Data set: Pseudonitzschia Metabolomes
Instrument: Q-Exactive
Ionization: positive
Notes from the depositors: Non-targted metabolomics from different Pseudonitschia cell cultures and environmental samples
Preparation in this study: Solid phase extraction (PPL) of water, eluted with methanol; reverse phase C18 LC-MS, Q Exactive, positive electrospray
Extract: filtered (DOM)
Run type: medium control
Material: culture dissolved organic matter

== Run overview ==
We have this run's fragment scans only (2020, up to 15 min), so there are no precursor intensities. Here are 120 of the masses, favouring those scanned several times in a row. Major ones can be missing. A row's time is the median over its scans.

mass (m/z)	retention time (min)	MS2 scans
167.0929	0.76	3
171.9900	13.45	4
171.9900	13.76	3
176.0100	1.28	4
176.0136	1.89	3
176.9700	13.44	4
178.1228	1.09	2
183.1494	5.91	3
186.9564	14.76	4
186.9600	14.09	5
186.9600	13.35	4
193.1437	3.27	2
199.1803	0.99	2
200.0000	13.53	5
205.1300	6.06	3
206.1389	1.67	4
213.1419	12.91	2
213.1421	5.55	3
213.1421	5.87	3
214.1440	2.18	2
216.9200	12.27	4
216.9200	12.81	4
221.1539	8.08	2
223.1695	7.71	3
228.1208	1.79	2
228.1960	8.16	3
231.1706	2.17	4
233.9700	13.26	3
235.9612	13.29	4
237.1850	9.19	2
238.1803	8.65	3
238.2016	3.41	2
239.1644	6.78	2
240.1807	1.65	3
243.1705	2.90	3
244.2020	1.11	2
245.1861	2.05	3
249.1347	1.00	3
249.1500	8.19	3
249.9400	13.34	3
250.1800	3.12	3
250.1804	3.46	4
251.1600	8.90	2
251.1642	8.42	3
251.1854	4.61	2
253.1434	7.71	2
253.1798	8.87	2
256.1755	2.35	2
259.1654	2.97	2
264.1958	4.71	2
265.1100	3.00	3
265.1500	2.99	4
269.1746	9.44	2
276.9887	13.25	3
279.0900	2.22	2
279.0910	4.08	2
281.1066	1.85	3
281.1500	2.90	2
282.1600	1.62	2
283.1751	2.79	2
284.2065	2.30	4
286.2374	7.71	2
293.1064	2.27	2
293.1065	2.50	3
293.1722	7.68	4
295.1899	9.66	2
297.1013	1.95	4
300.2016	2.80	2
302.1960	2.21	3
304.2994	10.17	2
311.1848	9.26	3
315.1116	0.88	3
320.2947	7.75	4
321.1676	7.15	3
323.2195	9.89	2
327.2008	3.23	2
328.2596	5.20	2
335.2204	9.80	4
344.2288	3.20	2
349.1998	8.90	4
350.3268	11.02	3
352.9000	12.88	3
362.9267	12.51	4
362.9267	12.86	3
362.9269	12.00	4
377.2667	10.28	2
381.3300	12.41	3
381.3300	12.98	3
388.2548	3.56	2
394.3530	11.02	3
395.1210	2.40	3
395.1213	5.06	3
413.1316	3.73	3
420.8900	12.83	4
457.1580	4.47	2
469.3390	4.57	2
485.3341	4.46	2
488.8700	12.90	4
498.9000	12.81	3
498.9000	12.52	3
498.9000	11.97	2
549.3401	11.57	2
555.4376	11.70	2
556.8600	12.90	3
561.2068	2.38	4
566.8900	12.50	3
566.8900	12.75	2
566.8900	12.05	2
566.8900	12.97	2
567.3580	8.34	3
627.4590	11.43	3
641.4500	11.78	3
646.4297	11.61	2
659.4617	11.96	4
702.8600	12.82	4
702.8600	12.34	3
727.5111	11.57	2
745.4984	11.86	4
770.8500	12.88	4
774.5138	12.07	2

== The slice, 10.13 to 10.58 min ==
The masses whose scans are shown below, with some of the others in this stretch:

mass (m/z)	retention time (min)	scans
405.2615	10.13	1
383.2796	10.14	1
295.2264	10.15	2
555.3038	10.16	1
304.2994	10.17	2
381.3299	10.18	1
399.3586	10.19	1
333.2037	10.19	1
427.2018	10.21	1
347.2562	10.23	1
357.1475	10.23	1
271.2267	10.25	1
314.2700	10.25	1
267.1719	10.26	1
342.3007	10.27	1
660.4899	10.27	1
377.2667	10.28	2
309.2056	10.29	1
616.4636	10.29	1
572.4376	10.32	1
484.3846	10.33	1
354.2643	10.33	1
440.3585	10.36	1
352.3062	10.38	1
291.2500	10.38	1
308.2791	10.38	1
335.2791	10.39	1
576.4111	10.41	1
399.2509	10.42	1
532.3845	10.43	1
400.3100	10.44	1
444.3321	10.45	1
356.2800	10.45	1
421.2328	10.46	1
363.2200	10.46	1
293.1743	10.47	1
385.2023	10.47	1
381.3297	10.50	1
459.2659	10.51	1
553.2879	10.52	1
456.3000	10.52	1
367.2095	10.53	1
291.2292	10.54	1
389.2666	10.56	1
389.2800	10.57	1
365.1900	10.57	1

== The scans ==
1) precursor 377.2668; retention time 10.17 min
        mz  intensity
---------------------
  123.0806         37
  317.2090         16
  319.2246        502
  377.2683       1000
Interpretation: Assigned product ions: 319.2246 C18H32NaO3+, 123.0806 C8H11O+. C21H38NaO4+; most likely C21H38O4 as [M+Na]+. No structure assigned. Confidence 0.87.

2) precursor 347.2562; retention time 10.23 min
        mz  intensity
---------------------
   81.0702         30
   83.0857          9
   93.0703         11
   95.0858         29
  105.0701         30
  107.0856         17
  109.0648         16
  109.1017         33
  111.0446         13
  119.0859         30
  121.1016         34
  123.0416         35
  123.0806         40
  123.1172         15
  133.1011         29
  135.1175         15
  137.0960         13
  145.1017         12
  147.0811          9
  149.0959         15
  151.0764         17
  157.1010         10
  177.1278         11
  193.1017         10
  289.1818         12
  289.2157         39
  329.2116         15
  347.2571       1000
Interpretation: Best ion formula, uncertain: C20H36NaO3+. This ion alone may not settle the call. Confidence 0.77.

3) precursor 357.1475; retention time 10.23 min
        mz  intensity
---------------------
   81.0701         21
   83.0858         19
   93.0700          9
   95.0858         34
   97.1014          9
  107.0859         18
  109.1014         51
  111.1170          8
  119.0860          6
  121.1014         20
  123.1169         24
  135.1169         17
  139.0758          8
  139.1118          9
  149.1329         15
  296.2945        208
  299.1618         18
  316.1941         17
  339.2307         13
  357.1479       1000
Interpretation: Small ions: 123.1169 C9H15+, 121.1014 C9H13+, 109.1014 C8H13+, 95.0858 C7H11+, 81.0701 C6H9+. No confident formula. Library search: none.

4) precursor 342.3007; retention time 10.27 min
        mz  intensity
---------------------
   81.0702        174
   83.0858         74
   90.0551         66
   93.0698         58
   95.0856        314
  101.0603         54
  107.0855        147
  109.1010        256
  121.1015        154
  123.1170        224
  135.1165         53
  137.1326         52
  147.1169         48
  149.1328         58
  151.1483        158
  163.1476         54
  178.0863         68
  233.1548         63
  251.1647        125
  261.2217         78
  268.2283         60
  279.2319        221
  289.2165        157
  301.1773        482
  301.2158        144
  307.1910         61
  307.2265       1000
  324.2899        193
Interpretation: Mass differences fit H2O to 324.2899. Peaks explained: 279.2319 C18H31O2+, 123.1170 C9H15+, 109.1010 C8H13+, 95.0856 C7H11+. Best ion formula, uncertain: C20H40NO3+.

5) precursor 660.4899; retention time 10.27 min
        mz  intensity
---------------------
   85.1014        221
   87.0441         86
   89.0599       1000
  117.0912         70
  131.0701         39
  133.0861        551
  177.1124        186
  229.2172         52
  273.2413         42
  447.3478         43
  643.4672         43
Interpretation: [M+NH4]+ of C32H66O12; a weak lead is CCCCCCCCCCOCCOCCOCCOCCOCCOCCOCCOCCOCCOCCOCCO or something close to it. Confidence 0.59. Likely class: Organooxygen compounds.

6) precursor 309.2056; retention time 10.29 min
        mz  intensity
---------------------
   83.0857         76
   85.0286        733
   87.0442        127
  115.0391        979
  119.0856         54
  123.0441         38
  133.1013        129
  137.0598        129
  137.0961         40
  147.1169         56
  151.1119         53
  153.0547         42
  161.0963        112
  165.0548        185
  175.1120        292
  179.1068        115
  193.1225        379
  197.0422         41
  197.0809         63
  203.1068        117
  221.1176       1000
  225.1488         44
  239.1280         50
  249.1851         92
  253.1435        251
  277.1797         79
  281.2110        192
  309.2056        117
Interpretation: Mass differences fit CO to 281.2110, C4H8 to 253.1435. Fragment formulas: 253.1435 C14H21O4+, 221.1176 C13H17O3+, 193.1225 C12H17O2+, 175.1120 C12H15O+, 115.0391 C5H7O3+, 85.0286 C4H5O2+. C18H29O4+; most likely C18H28O4 as [M+H]+. No structure assigned. Confidence 0.82.

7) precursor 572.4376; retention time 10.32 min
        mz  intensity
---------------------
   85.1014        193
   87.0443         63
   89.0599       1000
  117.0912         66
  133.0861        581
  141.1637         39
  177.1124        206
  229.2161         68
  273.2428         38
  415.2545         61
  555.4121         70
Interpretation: [M+NH4]+ of C28H58O10; a weak lead is CCCCCCCCCCOCCOCCOCCOCCOCCOCCOCCOCCOCCO or something close to it. Confidence 0.52. Likely class: Organooxygen compounds.

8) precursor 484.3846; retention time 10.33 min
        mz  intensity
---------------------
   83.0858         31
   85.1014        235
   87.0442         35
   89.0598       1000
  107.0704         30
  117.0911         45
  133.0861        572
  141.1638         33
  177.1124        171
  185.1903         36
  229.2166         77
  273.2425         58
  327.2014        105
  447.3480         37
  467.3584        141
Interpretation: Mass differences fit NH3 to 467.3584. Peaks explained: 133.0861 C6H13O3+, 89.0598 C4H9O2+, 85.1014 C6H13+. [M+NH4]+ of C24H50O8; a weak lead is CCCCCCCCCCOCCOCCOCCOCCOCCOCCOCCO or something close to it. Confidence 0.66.

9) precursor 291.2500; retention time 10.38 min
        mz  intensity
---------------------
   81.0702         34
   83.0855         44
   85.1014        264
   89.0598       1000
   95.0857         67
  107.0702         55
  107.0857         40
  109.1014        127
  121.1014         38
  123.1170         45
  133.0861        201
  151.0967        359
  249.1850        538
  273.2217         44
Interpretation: Small ions: 89.0598 C4H9O2+, 85.1014 C6H13+. Commonly read as 89.0598 (polyethylene glycol unit), though other structures fit. No confident formula. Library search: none.

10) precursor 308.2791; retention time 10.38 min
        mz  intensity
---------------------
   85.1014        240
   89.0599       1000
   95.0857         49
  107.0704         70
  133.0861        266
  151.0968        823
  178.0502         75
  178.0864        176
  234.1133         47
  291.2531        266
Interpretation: Mass differences fit NH3 to 291.2531. [M+NH4]+ of C16H34O4; a weak lead is 2-[2-(2-decoxyethoxy)ethoxy]ethanol, CCCCCCCCCCOCCOCCOCCO or something close to it. Confidence 0.55. Likely class: Organooxygen compounds.

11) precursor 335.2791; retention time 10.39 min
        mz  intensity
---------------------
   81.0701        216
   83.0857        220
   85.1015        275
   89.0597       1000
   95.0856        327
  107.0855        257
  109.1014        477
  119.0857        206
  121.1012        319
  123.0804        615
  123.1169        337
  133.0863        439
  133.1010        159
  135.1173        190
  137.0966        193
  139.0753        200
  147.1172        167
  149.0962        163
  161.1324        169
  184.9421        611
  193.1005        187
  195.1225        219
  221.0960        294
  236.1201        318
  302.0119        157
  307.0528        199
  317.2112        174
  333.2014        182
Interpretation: C18H39O5+; most likely C18H38O5 as [M+H]+. No structure assigned. Confidence 0.83. Likely class: Organooxygen compounds. This scan alone may not settle the call.

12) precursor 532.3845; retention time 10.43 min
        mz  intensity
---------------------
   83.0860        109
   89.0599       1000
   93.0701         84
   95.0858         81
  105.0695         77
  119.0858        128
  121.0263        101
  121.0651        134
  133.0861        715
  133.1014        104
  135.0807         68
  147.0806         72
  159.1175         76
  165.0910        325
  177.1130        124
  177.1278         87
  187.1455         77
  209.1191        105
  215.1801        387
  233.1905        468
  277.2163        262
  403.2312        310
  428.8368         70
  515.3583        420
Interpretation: Mass differences fit NH3 to 515.3583. Peaks explained: 515.3583 C28H51O8+, 233.1905 C16H25O+, 215.1801 C16H23+. [M+NH4]+ of C28H50O8, probably CC(C)(C)CC(C)(C)c1ccc(OCCOCCOCCOCCOCCOCCOCCO)cc1. Confidence 0.75. Likely class: Benzene and substituted derivatives.
Structure candidates for C28H50O8 [M+NH4]+, most likely first: CC(C)(C)CC(C)(C)c1ccc(OCCOCCOCCOCCOCCOCCOCCO)cc1 (0.75); not listed (0.25)

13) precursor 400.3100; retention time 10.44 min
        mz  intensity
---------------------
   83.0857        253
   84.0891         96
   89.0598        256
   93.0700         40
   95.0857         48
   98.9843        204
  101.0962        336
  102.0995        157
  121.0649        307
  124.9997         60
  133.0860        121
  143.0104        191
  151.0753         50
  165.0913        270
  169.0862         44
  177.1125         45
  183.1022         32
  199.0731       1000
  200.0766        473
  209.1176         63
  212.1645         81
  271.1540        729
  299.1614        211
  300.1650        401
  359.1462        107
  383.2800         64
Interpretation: Small ions: 165.0913 C10H13O2+, 121.0649 C8H9O+, 101.0962 C6H13O+, 89.0598 C4H9O2+, 83.0857 C6H11+. Commonly read as 89.0598 (polyethylene glycol unit), though other structures fit. No confident formula. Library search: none.

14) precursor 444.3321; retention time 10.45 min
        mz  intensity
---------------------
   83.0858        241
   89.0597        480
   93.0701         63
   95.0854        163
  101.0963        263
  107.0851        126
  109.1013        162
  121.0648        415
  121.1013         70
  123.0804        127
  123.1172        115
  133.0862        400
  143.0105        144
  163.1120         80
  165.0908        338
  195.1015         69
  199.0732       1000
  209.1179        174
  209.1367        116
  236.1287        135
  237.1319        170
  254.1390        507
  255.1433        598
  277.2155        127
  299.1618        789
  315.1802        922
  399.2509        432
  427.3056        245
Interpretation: Mass differences fit NH3 to 427.3056. Peaks explained: 315.1802 C16H27O6+, 165.0908 C10H13O2+, 121.0648 C8H9O+. The ion is C24H46NO6+. Confidence 0.99.

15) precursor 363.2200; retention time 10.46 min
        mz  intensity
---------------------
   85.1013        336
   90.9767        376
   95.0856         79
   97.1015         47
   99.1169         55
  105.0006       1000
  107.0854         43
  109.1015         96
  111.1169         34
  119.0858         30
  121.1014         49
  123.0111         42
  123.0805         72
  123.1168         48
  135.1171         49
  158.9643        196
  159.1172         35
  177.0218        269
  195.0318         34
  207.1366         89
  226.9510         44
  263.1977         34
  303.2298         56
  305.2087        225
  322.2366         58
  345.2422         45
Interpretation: C18H35O5S+; most likely C18H34O5S as [M+H]+. No structure assigned. Confidence 0.90. Likely class: Carboxylic acids and derivatives. This scan alone may not settle the call.
Structure candidates for C18H34O5S [M+H]+, most likely first: CCCCCCCCCCCCOC(=O)CCS(=O)CCC(=O)O (in silico) (0.11); not listed (0.89)

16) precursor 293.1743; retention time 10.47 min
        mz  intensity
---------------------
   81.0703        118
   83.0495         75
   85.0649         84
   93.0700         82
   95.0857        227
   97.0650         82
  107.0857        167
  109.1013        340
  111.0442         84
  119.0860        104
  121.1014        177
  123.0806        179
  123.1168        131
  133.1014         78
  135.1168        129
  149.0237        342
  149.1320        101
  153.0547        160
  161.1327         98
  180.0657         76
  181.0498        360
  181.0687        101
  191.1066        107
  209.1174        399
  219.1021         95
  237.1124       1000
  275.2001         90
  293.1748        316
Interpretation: Mass differences fit C4H8 to 237.1124. C17H25O4+; most likely C17H24O4 as [M+H]+. No structure assigned. This scan alone may not settle the call. Confidence 0.76.

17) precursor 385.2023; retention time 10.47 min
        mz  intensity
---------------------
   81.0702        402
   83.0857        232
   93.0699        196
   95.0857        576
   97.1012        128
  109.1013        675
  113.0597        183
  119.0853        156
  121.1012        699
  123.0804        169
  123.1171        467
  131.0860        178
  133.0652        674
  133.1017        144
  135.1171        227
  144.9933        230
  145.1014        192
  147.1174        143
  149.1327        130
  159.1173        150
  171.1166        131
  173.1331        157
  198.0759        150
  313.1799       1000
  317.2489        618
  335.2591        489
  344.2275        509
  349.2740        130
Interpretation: Appears at about the same time as scan 15, and the two masses fit one molecule, C18H34O5S, as [M+H]+ there and [M+Na]+ here. Without that clue: Small ions: 123.1171 C9H15+, 121.1012 C9H13+, 109.1013 C8H13+, 95.0857 C7H11+, 81.0702 C6H9+. Ranked ion formulas (unconfirmed): C23H29O5+, score 0.22. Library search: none.

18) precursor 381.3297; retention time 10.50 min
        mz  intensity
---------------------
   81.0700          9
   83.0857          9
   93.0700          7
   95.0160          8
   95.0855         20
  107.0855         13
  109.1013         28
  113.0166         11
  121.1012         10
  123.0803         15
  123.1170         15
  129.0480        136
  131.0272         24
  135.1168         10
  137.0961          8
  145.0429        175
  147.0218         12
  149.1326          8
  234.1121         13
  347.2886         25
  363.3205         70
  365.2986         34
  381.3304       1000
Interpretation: Mass differences fit H2O to 363.3205. Small ions: 123.1170 C9H15+, 123.0803 C8H11O+, 109.1013 C8H13+, 107.0855 C8H11+, 95.0855 C7H11+. No confident formula. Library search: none.

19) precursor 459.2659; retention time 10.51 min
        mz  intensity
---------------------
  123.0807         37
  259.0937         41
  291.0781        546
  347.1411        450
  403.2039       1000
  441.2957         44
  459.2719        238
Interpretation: Mass differences fit C4H8 to 403.2039. Best ion formula, uncertain: C27H40O4P+. Confidence 0.54.

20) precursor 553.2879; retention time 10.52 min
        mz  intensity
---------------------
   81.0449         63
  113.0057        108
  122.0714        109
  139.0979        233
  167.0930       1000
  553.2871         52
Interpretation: Small ions: 167.0930 C7H11N4O+, 139.0979 C6H11N4+, 122.0714 C6H8N3+, 81.0449 C4H5N2+. Ranked ion formulas (unconfirmed): C26H41N4O9+, score 0.11. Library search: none.

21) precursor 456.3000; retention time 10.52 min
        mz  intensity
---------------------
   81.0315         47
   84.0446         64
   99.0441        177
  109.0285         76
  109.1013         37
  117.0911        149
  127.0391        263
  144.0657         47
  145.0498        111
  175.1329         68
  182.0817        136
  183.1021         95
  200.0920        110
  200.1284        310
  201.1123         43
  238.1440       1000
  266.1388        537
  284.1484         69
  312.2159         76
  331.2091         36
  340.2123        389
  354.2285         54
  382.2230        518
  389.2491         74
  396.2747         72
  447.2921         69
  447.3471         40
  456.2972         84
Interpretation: Small ions: 145.0498 C6H9O4+, 127.0391 C6H7O3+, 117.0911 C6H13O2+, 109.0285 C6H5O2+, 99.0441 C5H7O2+. No confident formula. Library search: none.

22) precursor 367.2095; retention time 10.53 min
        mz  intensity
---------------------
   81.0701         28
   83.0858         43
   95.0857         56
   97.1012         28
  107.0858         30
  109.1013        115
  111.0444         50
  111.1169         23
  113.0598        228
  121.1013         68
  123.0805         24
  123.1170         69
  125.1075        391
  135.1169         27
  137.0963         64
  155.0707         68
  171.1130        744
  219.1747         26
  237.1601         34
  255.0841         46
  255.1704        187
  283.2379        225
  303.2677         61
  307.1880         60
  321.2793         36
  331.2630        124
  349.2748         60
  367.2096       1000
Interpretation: Best ion formula, uncertain: C18H32NaO6+. This scan alone may not settle the call.

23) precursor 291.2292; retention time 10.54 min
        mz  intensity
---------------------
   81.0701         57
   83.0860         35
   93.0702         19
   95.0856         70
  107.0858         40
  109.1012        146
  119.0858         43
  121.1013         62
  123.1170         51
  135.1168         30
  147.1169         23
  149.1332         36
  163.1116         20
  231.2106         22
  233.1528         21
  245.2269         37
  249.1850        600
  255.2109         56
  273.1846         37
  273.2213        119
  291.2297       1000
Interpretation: Best ion formula, uncertain: C17H32NaO2+. This ion alone may not settle the call.

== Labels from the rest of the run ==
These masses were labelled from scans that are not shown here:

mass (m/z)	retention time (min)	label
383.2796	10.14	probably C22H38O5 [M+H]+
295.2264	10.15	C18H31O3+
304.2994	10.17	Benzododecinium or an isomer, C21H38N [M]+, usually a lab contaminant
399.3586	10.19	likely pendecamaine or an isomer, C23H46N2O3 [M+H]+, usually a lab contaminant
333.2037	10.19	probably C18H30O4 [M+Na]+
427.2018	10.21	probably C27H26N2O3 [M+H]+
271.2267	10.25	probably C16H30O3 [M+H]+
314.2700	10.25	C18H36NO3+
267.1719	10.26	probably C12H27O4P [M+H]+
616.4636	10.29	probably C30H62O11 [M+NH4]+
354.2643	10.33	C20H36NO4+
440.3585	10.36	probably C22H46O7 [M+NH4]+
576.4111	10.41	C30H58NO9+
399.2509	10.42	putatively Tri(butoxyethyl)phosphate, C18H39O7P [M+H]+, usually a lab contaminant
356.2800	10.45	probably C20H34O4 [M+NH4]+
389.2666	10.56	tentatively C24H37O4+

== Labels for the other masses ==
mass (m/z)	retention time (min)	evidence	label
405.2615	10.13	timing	probably [M+Na]+ of the molecule that gives 383.2796 (C22H38O5)
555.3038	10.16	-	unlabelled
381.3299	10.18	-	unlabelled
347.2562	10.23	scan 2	tentatively C20H36NaO3+
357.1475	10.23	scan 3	unlabelled
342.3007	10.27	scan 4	tentatively C20H40NO3+
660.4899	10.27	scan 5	tentatively CCCCCCCCCCOCCOCCOCCOCCOCCOCCOCCOCCOCCOCCOCCO or an isomer, C32H66O12 [M+NH4]+, usually a lab contaminant
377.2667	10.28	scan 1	probably C21H38O4 [M+Na]+
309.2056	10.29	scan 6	probably C18H28O4 [M+H]+
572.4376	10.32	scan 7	tentatively CCCCCCCCCCOCCOCCOCCOCCOCCOCCOCCOCCOCCO or an isomer, C28H58O10 [M+NH4]+, usually a lab contaminant
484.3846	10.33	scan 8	tentatively CCCCCCCCCCOCCOCCOCCOCCOCCOCCOCCO or an isomer, C24H50O8 [M+NH4]+, usually a lab contaminant
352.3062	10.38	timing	probably [M+NH4]+ of the molecule that gives 335.2791 (C18H38O5)
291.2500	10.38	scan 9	unlabelled
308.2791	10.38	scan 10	tentatively 2-[2-(2-decoxyethoxy)ethoxy]ethanol or an isomer, C16H34O4 [M+NH4]+, usually a lab contaminant
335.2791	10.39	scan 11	probably C18H38O5 [M+H]+
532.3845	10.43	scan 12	likely CC(C)(C)CC(C)(C)c1ccc(OCCOCCOCCOCCOCCOCCOCCO)cc1, C28H50O8 [M+NH4]+, usually a lab contaminant
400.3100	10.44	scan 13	unlabelled
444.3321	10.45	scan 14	C24H46NO6+
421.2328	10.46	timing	probably [M+Na]+ of the molecule that gives 399.2509 (putatively Tri(butoxyethyl)phosphate), usually a lab contaminant
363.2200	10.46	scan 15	probably C18H34O5S [M+H]+
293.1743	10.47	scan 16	probably C17H24O4 [M+H]+
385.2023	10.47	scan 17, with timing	probably [M+Na]+ of the molecule that gives 363.2200 (C18H34O5S)
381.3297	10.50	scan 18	unlabelled
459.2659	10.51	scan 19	tentatively C27H40O4P+
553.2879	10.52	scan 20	unlabelled
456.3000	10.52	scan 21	unlabelled
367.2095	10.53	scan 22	tentatively C18H32NaO6+
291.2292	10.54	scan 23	tentatively C17H32NaO2+
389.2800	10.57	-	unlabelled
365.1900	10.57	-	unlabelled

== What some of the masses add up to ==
- At 10.14 min, 2 masses probably come from one molecule, C22H38O5: 383.2796 [M+H]+ and 405.2615 [M+Na]+.
- At 10.39 min, 2 masses probably come from one molecule, C18H38O5: 335.2791 [M+H]+ and 352.3062 [M+NH4]+.
- At 10.42 min, 2 masses probably come from one molecule, putatively Tri(butoxyethyl)phosphate (C18H39O7P), usually a lab contaminant: 399.2509 [M+H]+ and 421.2328 [M+Na]+.
- At 10.46 min, 2 masses probably come from one molecule, C18H34O5S: 363.2200 [M+H]+ and 385.2023 [M+Na]+.